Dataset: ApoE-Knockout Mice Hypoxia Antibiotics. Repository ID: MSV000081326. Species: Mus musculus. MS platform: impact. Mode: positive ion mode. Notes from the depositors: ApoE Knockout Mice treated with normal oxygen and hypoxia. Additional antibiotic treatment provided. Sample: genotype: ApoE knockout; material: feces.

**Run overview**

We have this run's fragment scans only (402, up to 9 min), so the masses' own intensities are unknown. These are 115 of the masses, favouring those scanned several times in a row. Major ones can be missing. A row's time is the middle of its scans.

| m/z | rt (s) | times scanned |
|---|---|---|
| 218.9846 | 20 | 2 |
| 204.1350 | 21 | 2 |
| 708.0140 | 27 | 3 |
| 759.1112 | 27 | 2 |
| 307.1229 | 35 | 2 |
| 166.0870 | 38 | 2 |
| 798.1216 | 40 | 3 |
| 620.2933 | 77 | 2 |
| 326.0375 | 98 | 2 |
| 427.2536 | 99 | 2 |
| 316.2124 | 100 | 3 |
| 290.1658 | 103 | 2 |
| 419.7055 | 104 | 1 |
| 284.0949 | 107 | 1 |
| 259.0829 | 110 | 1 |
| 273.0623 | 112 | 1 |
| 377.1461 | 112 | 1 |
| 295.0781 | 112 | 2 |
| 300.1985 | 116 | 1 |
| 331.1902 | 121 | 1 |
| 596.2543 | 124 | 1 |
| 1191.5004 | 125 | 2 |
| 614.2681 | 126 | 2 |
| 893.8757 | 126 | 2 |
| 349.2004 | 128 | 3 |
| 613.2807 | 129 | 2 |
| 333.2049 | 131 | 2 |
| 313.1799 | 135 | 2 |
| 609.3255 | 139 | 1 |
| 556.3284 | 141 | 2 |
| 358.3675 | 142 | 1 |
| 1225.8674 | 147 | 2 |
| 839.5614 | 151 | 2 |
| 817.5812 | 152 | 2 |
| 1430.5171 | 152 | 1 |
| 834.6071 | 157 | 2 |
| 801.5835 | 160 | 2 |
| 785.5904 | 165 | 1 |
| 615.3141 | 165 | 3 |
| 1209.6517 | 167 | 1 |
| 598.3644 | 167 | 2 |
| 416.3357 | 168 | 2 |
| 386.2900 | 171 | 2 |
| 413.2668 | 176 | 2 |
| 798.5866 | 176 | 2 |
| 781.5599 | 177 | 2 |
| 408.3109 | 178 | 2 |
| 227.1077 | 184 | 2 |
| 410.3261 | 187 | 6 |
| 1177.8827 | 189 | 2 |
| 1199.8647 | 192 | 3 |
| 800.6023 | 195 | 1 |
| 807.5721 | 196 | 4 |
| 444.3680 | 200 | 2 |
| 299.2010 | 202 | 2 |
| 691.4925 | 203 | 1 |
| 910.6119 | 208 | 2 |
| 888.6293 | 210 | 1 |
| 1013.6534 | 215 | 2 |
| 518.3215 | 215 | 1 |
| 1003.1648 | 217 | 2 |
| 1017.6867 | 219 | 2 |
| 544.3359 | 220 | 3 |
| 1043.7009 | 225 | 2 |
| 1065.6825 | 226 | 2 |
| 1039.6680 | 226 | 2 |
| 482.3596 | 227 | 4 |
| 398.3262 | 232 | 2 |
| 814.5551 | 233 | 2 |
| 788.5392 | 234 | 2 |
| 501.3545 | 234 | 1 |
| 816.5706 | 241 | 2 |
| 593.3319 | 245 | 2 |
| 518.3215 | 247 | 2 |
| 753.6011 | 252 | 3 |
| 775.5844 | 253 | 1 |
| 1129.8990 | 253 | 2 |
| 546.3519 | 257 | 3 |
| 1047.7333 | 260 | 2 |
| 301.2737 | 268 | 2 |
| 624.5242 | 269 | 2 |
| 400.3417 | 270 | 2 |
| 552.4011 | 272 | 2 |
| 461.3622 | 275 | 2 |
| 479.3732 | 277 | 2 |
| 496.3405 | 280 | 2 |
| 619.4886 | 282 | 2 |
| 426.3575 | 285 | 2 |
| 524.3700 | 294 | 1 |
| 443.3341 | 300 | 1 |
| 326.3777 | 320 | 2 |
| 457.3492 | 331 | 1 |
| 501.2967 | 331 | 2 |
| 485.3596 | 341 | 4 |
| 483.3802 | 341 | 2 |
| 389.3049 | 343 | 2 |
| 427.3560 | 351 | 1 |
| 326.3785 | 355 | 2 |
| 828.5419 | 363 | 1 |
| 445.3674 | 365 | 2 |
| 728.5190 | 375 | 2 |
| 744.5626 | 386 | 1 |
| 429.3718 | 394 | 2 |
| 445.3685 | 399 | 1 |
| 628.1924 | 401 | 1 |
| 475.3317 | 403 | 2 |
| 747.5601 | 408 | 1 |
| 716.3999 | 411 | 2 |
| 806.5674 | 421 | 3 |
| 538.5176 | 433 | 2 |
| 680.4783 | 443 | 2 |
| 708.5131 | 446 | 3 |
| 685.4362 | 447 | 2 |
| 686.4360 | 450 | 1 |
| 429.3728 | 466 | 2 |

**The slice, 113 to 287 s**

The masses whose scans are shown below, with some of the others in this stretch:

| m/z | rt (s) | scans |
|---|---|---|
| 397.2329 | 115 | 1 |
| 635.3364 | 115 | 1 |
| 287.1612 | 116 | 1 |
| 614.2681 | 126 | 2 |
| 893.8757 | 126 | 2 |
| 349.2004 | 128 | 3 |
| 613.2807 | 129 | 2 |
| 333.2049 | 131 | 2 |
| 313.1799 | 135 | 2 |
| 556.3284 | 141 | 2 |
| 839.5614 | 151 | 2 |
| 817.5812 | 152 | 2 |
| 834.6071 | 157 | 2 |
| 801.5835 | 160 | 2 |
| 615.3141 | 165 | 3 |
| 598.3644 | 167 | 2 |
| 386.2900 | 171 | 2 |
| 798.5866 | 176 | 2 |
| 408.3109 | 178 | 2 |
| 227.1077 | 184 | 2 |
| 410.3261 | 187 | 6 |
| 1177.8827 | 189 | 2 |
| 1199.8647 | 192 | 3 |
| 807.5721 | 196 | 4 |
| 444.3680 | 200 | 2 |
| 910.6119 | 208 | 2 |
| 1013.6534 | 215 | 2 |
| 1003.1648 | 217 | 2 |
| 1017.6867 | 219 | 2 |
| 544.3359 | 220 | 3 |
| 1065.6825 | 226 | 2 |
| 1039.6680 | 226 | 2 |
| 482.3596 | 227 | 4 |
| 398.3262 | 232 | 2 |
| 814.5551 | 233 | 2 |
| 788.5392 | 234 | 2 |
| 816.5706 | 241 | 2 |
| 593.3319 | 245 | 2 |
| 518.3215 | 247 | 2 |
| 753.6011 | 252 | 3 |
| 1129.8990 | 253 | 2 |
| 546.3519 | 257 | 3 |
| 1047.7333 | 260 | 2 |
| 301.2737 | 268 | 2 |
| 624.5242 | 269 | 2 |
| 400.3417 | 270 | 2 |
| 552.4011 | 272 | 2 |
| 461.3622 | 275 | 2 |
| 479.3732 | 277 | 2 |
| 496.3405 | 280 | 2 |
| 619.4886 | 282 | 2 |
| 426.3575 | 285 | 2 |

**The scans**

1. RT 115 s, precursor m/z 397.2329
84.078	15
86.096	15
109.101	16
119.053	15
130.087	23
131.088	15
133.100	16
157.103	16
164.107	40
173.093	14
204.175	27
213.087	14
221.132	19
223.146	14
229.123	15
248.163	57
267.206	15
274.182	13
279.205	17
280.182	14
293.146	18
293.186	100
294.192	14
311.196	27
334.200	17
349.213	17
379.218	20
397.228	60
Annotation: Small ions: 164.107 C10H14NO+, 130.087 C6H12NO2+, 109.101 C8H13+, 86.096 C5H12N+. Ranked ion formulas (unconfirmed): C20H33N2O6+, score 0.12.

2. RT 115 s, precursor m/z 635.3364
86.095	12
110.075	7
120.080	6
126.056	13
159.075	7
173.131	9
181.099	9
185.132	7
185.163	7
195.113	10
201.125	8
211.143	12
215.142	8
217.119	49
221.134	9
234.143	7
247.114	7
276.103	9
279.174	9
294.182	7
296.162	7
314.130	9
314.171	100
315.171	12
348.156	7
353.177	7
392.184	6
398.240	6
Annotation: Tentative composition C30H47N6O9+. This scan alone may not settle the call. (p = 0.73).
Peak assignments: 185.132 C14H17+; 195.113 C10H15N2O2+; 201.125 C9H17N2O3+; 221.134 C17H17+; 247.114 C18H15O+; 276.103 C18H14NO2+; 279.174 C20H23O+; 294.182 C15H24N3O3+; 296.162 C14H22N3O4+; 314.171 C14H24N3O5+; 348.156 C17H22N3O5+

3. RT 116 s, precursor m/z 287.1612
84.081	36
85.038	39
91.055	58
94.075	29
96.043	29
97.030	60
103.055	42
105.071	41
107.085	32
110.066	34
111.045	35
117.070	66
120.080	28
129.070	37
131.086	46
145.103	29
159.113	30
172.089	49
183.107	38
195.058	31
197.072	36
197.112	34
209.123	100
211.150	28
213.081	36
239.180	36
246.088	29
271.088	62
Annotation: Small ions: 131.086 C10H11+, 117.070 C9H9+, 111.045 C6H7O2+, 107.085 C8H11+, 105.071 C8H9+, 91.055 C7H7+, 84.081 C5H10N+. Often a marker: 91.055 (benzyl or tropylium), 84.081 (lysine or pipecolate immonium); isomers are possible.

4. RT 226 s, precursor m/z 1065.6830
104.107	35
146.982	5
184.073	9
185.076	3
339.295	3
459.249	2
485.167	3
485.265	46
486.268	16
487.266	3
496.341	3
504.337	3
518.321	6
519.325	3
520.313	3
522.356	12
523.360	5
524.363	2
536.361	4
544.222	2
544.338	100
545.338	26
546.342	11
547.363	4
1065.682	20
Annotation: The ion is C52H104N2NaO14P2+. Much of the strong signal is not assigned to this ion.

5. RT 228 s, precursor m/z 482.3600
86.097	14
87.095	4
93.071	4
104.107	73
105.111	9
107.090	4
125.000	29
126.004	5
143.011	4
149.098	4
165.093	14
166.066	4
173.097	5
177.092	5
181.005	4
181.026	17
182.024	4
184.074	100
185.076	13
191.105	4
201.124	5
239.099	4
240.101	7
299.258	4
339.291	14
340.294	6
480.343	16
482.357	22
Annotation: Probably LPC O-16:0, C24H52NO6P, as [M+H]+. (p = 0.72).
Peak assignments: 86.097 C5H12N+; 104.107 C5H14NO+; 125.000 C2H6O4P+; 143.011 C2H8O5P+; 173.097 C12H13O+; 177.092 C11H13O2+; 181.026 C5H10O5P+; 184.074 C5H15NO4P+; 240.101 C8H19NO5P+; 299.258 C18H35O3+; 339.291 C21H39O3+; 482.357 precursor

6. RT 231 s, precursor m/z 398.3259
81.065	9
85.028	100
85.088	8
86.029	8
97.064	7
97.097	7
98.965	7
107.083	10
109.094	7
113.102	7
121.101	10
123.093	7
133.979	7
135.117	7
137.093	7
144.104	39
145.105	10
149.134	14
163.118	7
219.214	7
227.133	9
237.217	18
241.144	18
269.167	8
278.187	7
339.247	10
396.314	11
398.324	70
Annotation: Small ions: 135.117 C10H15+, 121.101 C9H13+, 85.028 C4H5O2+.

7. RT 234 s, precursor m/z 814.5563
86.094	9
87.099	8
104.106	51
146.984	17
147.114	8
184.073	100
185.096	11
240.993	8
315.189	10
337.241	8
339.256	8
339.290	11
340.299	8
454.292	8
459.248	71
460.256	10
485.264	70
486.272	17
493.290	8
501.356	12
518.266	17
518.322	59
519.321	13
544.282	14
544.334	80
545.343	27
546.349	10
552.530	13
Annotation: Tentative composition C44H81NO10P+. (p = 0.54).
Peak assignments: 104.106 C5H14NO+; 146.984 C4H4O4P+; 184.073 C5H15NO4P+; 185.096 C13H13O+; 339.290 C21H39O3+; 340.299 C24H38N+; 454.292 C21H45NO7P+; 485.264 C25H42O7P+; 518.266 C25H43O9P+•; 544.282 C27H45O9P+•; 545.343 C25H54O10P+

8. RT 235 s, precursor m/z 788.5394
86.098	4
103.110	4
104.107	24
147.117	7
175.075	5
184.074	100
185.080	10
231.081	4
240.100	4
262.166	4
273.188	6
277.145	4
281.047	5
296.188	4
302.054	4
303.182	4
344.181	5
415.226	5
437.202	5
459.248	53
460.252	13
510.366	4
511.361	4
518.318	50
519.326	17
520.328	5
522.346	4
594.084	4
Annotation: Tentative composition C42H79NO10P+. The call may need more than this one scan.

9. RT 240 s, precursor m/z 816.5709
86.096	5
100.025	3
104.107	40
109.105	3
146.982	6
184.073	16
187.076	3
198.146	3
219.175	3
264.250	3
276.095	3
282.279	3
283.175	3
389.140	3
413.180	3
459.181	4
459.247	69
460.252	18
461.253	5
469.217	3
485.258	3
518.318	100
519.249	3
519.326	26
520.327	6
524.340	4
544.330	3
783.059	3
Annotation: Small ions: 104.107 C5H14NO+, 86.096 C5H12N+. Often a marker: 104.107 (choline); isomers are possible.

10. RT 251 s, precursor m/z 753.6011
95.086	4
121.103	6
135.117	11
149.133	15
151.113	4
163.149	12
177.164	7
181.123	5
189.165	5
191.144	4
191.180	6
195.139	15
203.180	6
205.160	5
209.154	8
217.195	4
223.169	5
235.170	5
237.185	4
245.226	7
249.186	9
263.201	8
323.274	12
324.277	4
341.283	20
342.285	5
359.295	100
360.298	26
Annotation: The ion is C48H81O6+. (p = 1.00). Likely class: Steroids and steroid derivatives.
Peak assignments: 135.117 C10H15+; 149.133 C11H17+; 163.149 C12H19+; 177.164 C13H21+; 181.123 C11H17O2+; 189.165 C14H21+; 191.144 C13H19O+; 191.180 C14H23+; 195.139 C12H19O2+; 203.180 C15H23+; 205.160 C14H21O+; 209.154 C13H21O2+; 217.195 C16H25+; 223.169 C14H23O2+; 235.170 C15H23O2+; 245.226 C18H29+; 249.186 C16H25O2+; 263.201 C17H27O2+; 323.274 C24H35+; 341.283 C24H37O+; 359.295 C24H39O2+

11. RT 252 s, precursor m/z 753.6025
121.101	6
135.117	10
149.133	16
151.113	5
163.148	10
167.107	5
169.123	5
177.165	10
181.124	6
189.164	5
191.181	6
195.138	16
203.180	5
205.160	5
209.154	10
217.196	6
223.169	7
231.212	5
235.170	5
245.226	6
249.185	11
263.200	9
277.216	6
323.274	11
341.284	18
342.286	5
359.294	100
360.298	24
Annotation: The ion is C48H81O6+. (p = 1.00). Likely class: Steroids and steroid derivatives.
Peak assignments: 121.101 C9H13+; 135.117 C10H15+; 149.133 C11H17+; 163.148 C12H19+; 167.107 C10H15O2+; 169.123 C10H17O2+; 177.165 C13H21+; 181.124 C11H17O2+; 189.164 C14H21+; 195.138 C12H19O2+; 203.180 C15H23+; 209.154 C13H21O2+; 217.196 C16H25+; 223.169 C14H23O2+; 231.212 C17H27+; 235.170 C15H23O2+; 245.226 C18H29+; 249.185 C16H25O2+; 263.200 C17H27O2+; 277.216 C18H29O2+; 323.274 C24H35+; 341.284 C24H37O+; 359.294 C24H39O2+

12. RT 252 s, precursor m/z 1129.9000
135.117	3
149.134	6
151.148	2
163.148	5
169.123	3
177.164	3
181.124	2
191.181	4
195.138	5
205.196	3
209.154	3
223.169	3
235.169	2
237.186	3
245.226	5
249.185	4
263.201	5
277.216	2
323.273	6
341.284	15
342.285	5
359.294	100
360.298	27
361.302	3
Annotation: Small ions: 163.148 C12H19+, 149.134 C11H17+.

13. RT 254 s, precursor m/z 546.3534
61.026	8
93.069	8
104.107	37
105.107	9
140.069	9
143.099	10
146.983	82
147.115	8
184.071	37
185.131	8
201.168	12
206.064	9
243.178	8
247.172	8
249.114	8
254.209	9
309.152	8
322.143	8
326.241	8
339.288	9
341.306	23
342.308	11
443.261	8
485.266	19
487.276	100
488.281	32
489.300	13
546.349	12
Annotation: Tentative composition C26H54NNaO7P+.

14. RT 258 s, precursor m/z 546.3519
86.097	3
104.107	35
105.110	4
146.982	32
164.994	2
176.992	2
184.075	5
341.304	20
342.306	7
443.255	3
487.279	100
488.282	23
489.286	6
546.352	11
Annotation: [M+Na]+ of LPC 18:0, C26H54NO7P; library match, given at the level the spectrum supports. The spectrum gives chain length, not branching or attachment site. (lysophosphatidylcholine).
Peak assignments: 104.107 C5H14NO+; 146.982 C2H5NaO4P+; 176.992 C3H7NaO5P+; 341.304 C21H41O3+; 443.255 C21H41NaO6P+; 487.279 C23H45NaO7P+ loss of C3H9N; 546.352 precursor

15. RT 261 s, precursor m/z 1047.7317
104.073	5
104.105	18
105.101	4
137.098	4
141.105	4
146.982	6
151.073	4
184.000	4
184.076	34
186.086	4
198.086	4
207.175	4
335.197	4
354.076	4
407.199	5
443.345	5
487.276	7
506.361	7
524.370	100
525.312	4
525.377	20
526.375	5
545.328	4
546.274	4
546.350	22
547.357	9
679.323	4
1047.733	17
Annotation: Appears at about the same time as scan 14, and together they fit one molecule, C26H54NO7P, as [M+Na]+ there and [2M+H]+ here. So this ion is probably C52H109N2O14P2+.

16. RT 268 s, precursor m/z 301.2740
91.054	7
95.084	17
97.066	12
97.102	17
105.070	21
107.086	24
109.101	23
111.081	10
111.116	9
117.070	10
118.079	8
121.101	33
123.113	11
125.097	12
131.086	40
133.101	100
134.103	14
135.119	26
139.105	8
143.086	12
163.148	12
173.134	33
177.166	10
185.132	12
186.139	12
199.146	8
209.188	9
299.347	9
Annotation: Tentative composition C18H37O3+. (p = 0.66).
Peak assignments: 91.054 C7H7+; 97.066 C6H9O+; 105.070 C8H9+; 107.086 C8H11+; 109.101 C8H13+; 111.081 C7H11O+; 111.116 C8H15+; 121.101 C9H13+; 125.097 C8H13O+; 133.101 C10H13+; 163.148 C12H19+
Structure candidates for C18H36O3 [M+H]+, most likely first: methyl 9-hydroxyheptadecanoate, CCCCCCCCC(O)CCCCCCCC(=O)OC, p=0.05; 16-hydroxy stearic acid, CCC(O)CCCCCCCCCCCCCCC(=O)O, p=0.05; 7-hydroxyoctadecanoic acid, CCCCCCCCCCCC(O)CCCCCC(=O)O, p=0.04; 9-hydroxy-octadecanoate, CCCCCCCCCC(O)CCCCCCCC(=O)O, p=0.04; none of these, p=0.82

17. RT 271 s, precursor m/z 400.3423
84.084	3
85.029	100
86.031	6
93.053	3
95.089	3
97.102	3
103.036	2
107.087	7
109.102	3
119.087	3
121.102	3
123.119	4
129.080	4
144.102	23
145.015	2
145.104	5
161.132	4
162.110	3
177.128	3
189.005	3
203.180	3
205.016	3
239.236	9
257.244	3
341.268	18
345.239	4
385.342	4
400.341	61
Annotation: Fragments are those of a acylcarnitine. Mass fits CAR 16:0, C23H45NO4, as [M+H]+. Branching and the place of the chain on the backbone are not determined.
Peak assignments: 85.029 C4H5O2+; 144.102 C7H14NO2+; 239.236 C16H31O+; 341.268 C20H37O4+ loss of C3H9N; 400.341 precursor

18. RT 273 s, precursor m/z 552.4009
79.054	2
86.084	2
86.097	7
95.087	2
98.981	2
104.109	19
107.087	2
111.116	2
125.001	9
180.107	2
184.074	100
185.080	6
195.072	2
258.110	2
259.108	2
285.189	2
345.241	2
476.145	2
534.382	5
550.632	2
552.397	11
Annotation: Tentatively the lipid LPC 20:0 (C28H58NO7P, [M+H]+). This scan alone may not settle the call. (p = 0.63).
Peak assignments: 86.097 C5H12N+; 125.001 C2H6O4P+; 184.074 C5H15NO4P+; 552.397 precursor

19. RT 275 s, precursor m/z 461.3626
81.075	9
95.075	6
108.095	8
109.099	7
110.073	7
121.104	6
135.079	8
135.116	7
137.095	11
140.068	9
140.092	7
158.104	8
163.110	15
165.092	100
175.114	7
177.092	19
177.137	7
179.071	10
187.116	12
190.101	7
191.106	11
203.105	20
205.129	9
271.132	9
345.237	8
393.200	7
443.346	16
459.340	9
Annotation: Tentative composition C29H49O4+. (p = 0.80). Likely class: Prenol lipids.
Peak assignments: 165.092 C10H13O2+; 177.092 C11H13O2+; 179.071 C10H11O3+
Structure candidates for C29H48O4 [M+H]+, most likely first: 13'-carboxy-alpha-tocopherol, Cc1c(C)c2c(c(C)c1O)CCC(C)(CCCC(C)CCCC(C)CCCC(C)C(=O)O)O2, p=0.40; none of these, p=0.60

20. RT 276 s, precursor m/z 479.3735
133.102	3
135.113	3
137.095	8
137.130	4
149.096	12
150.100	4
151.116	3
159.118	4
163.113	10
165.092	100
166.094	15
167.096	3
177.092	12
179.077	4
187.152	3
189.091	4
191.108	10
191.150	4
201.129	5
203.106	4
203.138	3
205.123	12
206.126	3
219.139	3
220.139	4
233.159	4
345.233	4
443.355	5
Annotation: Ion C29H51O5+, likely [M+H]+ of C29H50O5; structure open. (p = 0.93). Likely class: Prenol lipids.
Peak assignments: 137.095 C9H13O+; 149.096 C10H13O+; 165.092 C10H13O2+; 177.092 C11H13O2+; 191.108 C12H15O2+; 203.106 C13H15O2+; 205.123 C13H17O2+; 443.355 C29H47O3+ loss of 2 H2O
Structure candidates for C29H50O5 [M+H]+, most likely first: Cc1c(C)c2c(c(C)c1O)CCC(C)(CCCC(C)CCCC(C)(O)CCC(O)C(C)(C)O)O2, p=0.45; Cc1c(C)c2c(c(C)c1O)CCC(C)(CCCC(CO)CCCC(CO)CCCC(C)CO)O2, p=0.09; CCC(O)C(O)CCC(C)(O)CCCC(C)CCCC1(C)CCc2c(C)c(O)c(C)c(C)c2O1, p=0.07; none of these, p=0.39

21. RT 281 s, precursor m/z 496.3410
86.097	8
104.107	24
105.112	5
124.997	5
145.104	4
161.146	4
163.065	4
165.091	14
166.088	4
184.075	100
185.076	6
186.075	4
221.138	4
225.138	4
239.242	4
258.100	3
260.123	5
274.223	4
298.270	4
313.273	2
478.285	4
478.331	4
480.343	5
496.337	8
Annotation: Fragments are those of a lysophosphatidylcholine. Mass fits LPC 16:0, C24H50NO7P, as [M+H]+.
Peak assignments: 86.097 C5H12N+; 104.107 C5H14NO+; 165.091 C10H13O2+; 184.075 C5H15NO4P+; 496.337 precursor

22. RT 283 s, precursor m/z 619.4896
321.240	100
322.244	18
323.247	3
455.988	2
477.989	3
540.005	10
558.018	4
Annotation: The ion is C36H68NaO6+. (p = 0.90).
Peak assignments: 321.240 C18H34NaO3+

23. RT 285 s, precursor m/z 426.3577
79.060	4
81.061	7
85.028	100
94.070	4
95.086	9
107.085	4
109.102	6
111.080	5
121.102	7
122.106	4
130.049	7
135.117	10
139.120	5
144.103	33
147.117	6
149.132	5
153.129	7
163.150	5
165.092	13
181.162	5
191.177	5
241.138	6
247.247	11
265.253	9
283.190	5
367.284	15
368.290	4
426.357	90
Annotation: [M+H]+ of CAR 18:1, C25H47NO4 (rule-based lipid annotation).
Peak assignments: 85.028 C4H5O2+; 95.086 C7H11+; 107.085 C8H11+; 109.102 C8H13+; 111.080 C7H11O+; 121.102 C9H13+; 130.049 C5H8NO3+; 135.117 C10H15+; 144.103 C7H14NO2+; 147.117 C11H15+; 149.132 C11H17+; 165.092 C10H13O2+; 265.253 C18H33O+; 283.190 C16H27O4+; 367.284 C22H39O4+ loss of C3H9N; 426.357 precursor

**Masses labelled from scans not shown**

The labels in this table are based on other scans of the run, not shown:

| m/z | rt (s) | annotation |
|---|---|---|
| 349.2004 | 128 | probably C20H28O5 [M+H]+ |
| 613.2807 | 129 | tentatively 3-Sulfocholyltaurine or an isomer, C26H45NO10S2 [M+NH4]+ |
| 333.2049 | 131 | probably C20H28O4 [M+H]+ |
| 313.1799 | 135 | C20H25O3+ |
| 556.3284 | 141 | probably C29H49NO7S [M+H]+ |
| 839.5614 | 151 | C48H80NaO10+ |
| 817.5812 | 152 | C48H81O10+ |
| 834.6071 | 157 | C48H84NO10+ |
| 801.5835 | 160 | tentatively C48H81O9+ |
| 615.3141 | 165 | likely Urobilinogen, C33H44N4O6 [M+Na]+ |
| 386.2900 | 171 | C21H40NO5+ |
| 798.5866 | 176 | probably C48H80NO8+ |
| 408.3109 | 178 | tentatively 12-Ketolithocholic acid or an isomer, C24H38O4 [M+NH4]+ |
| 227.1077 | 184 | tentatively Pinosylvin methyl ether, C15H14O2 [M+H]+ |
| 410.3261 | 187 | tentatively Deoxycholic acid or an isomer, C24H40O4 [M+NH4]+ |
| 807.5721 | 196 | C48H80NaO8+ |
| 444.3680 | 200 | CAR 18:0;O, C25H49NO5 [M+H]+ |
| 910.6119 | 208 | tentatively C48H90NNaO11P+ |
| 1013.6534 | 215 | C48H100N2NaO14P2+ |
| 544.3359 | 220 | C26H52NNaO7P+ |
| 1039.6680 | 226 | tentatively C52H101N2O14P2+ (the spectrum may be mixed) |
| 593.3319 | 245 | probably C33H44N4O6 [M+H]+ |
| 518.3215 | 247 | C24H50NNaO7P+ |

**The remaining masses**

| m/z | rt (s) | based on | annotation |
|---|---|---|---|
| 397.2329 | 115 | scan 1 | not assigned |
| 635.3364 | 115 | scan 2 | tentatively C30H47N6O9+ |
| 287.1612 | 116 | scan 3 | not assigned |
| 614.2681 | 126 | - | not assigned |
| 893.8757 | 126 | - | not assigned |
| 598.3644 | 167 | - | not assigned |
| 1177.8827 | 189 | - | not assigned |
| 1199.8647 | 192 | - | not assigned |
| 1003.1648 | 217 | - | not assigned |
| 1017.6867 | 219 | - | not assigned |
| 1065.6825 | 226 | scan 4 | probably C52H104N2NaO14P2+ (the spectrum may be mixed) |
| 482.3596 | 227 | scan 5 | likely LPC O-16:0, C24H52NO6P [M+H]+ |
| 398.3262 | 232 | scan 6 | not assigned |
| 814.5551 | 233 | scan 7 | tentatively C44H81NO10P+ |
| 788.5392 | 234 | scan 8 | tentatively C42H79NO10P+ |
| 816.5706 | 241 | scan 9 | not assigned |
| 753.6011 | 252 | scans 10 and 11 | C48H81O6+ |
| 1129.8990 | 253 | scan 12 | not assigned |
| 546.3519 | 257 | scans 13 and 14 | putatively LPC 18:0, C26H54NO7P [M+Na]+ |
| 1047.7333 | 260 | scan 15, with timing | probably [2M+H]+ of the molecule that gives 546.3519 (putatively LPC 18:0) |
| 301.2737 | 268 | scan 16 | tentatively C18H37O3+ |
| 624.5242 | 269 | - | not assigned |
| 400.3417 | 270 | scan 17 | CAR 16:0, C23H45NO4 [M+H]+ |
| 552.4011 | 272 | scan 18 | tentatively LPC 20:0, C28H58NO7P [M+H]+ |
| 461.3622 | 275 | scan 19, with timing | probably [M+H-H2O]+ of the molecule that gives 479.3732 (C29H50O5) |
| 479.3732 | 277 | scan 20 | probably C29H50O5 [M+H]+ |
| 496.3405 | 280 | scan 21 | LPC 16:0, C24H50NO7P [M+H]+ |
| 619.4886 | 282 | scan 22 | C36H68NaO6+ |
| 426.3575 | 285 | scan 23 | CAR 18:1, C25H47NO4 [M+H]+ |

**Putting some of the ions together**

- At 257 s, 2 masses probably come from one molecule, putatively LPC 18:0 (C26H54NO7P): 546.3519 [M+Na]+ and 1047.7333 [2M+H]+.
- At 277 s, 2 masses probably come from one molecule, C29H50O5: 479.3732 [M+H]+ and 461.3622 [M+H-H2O]+.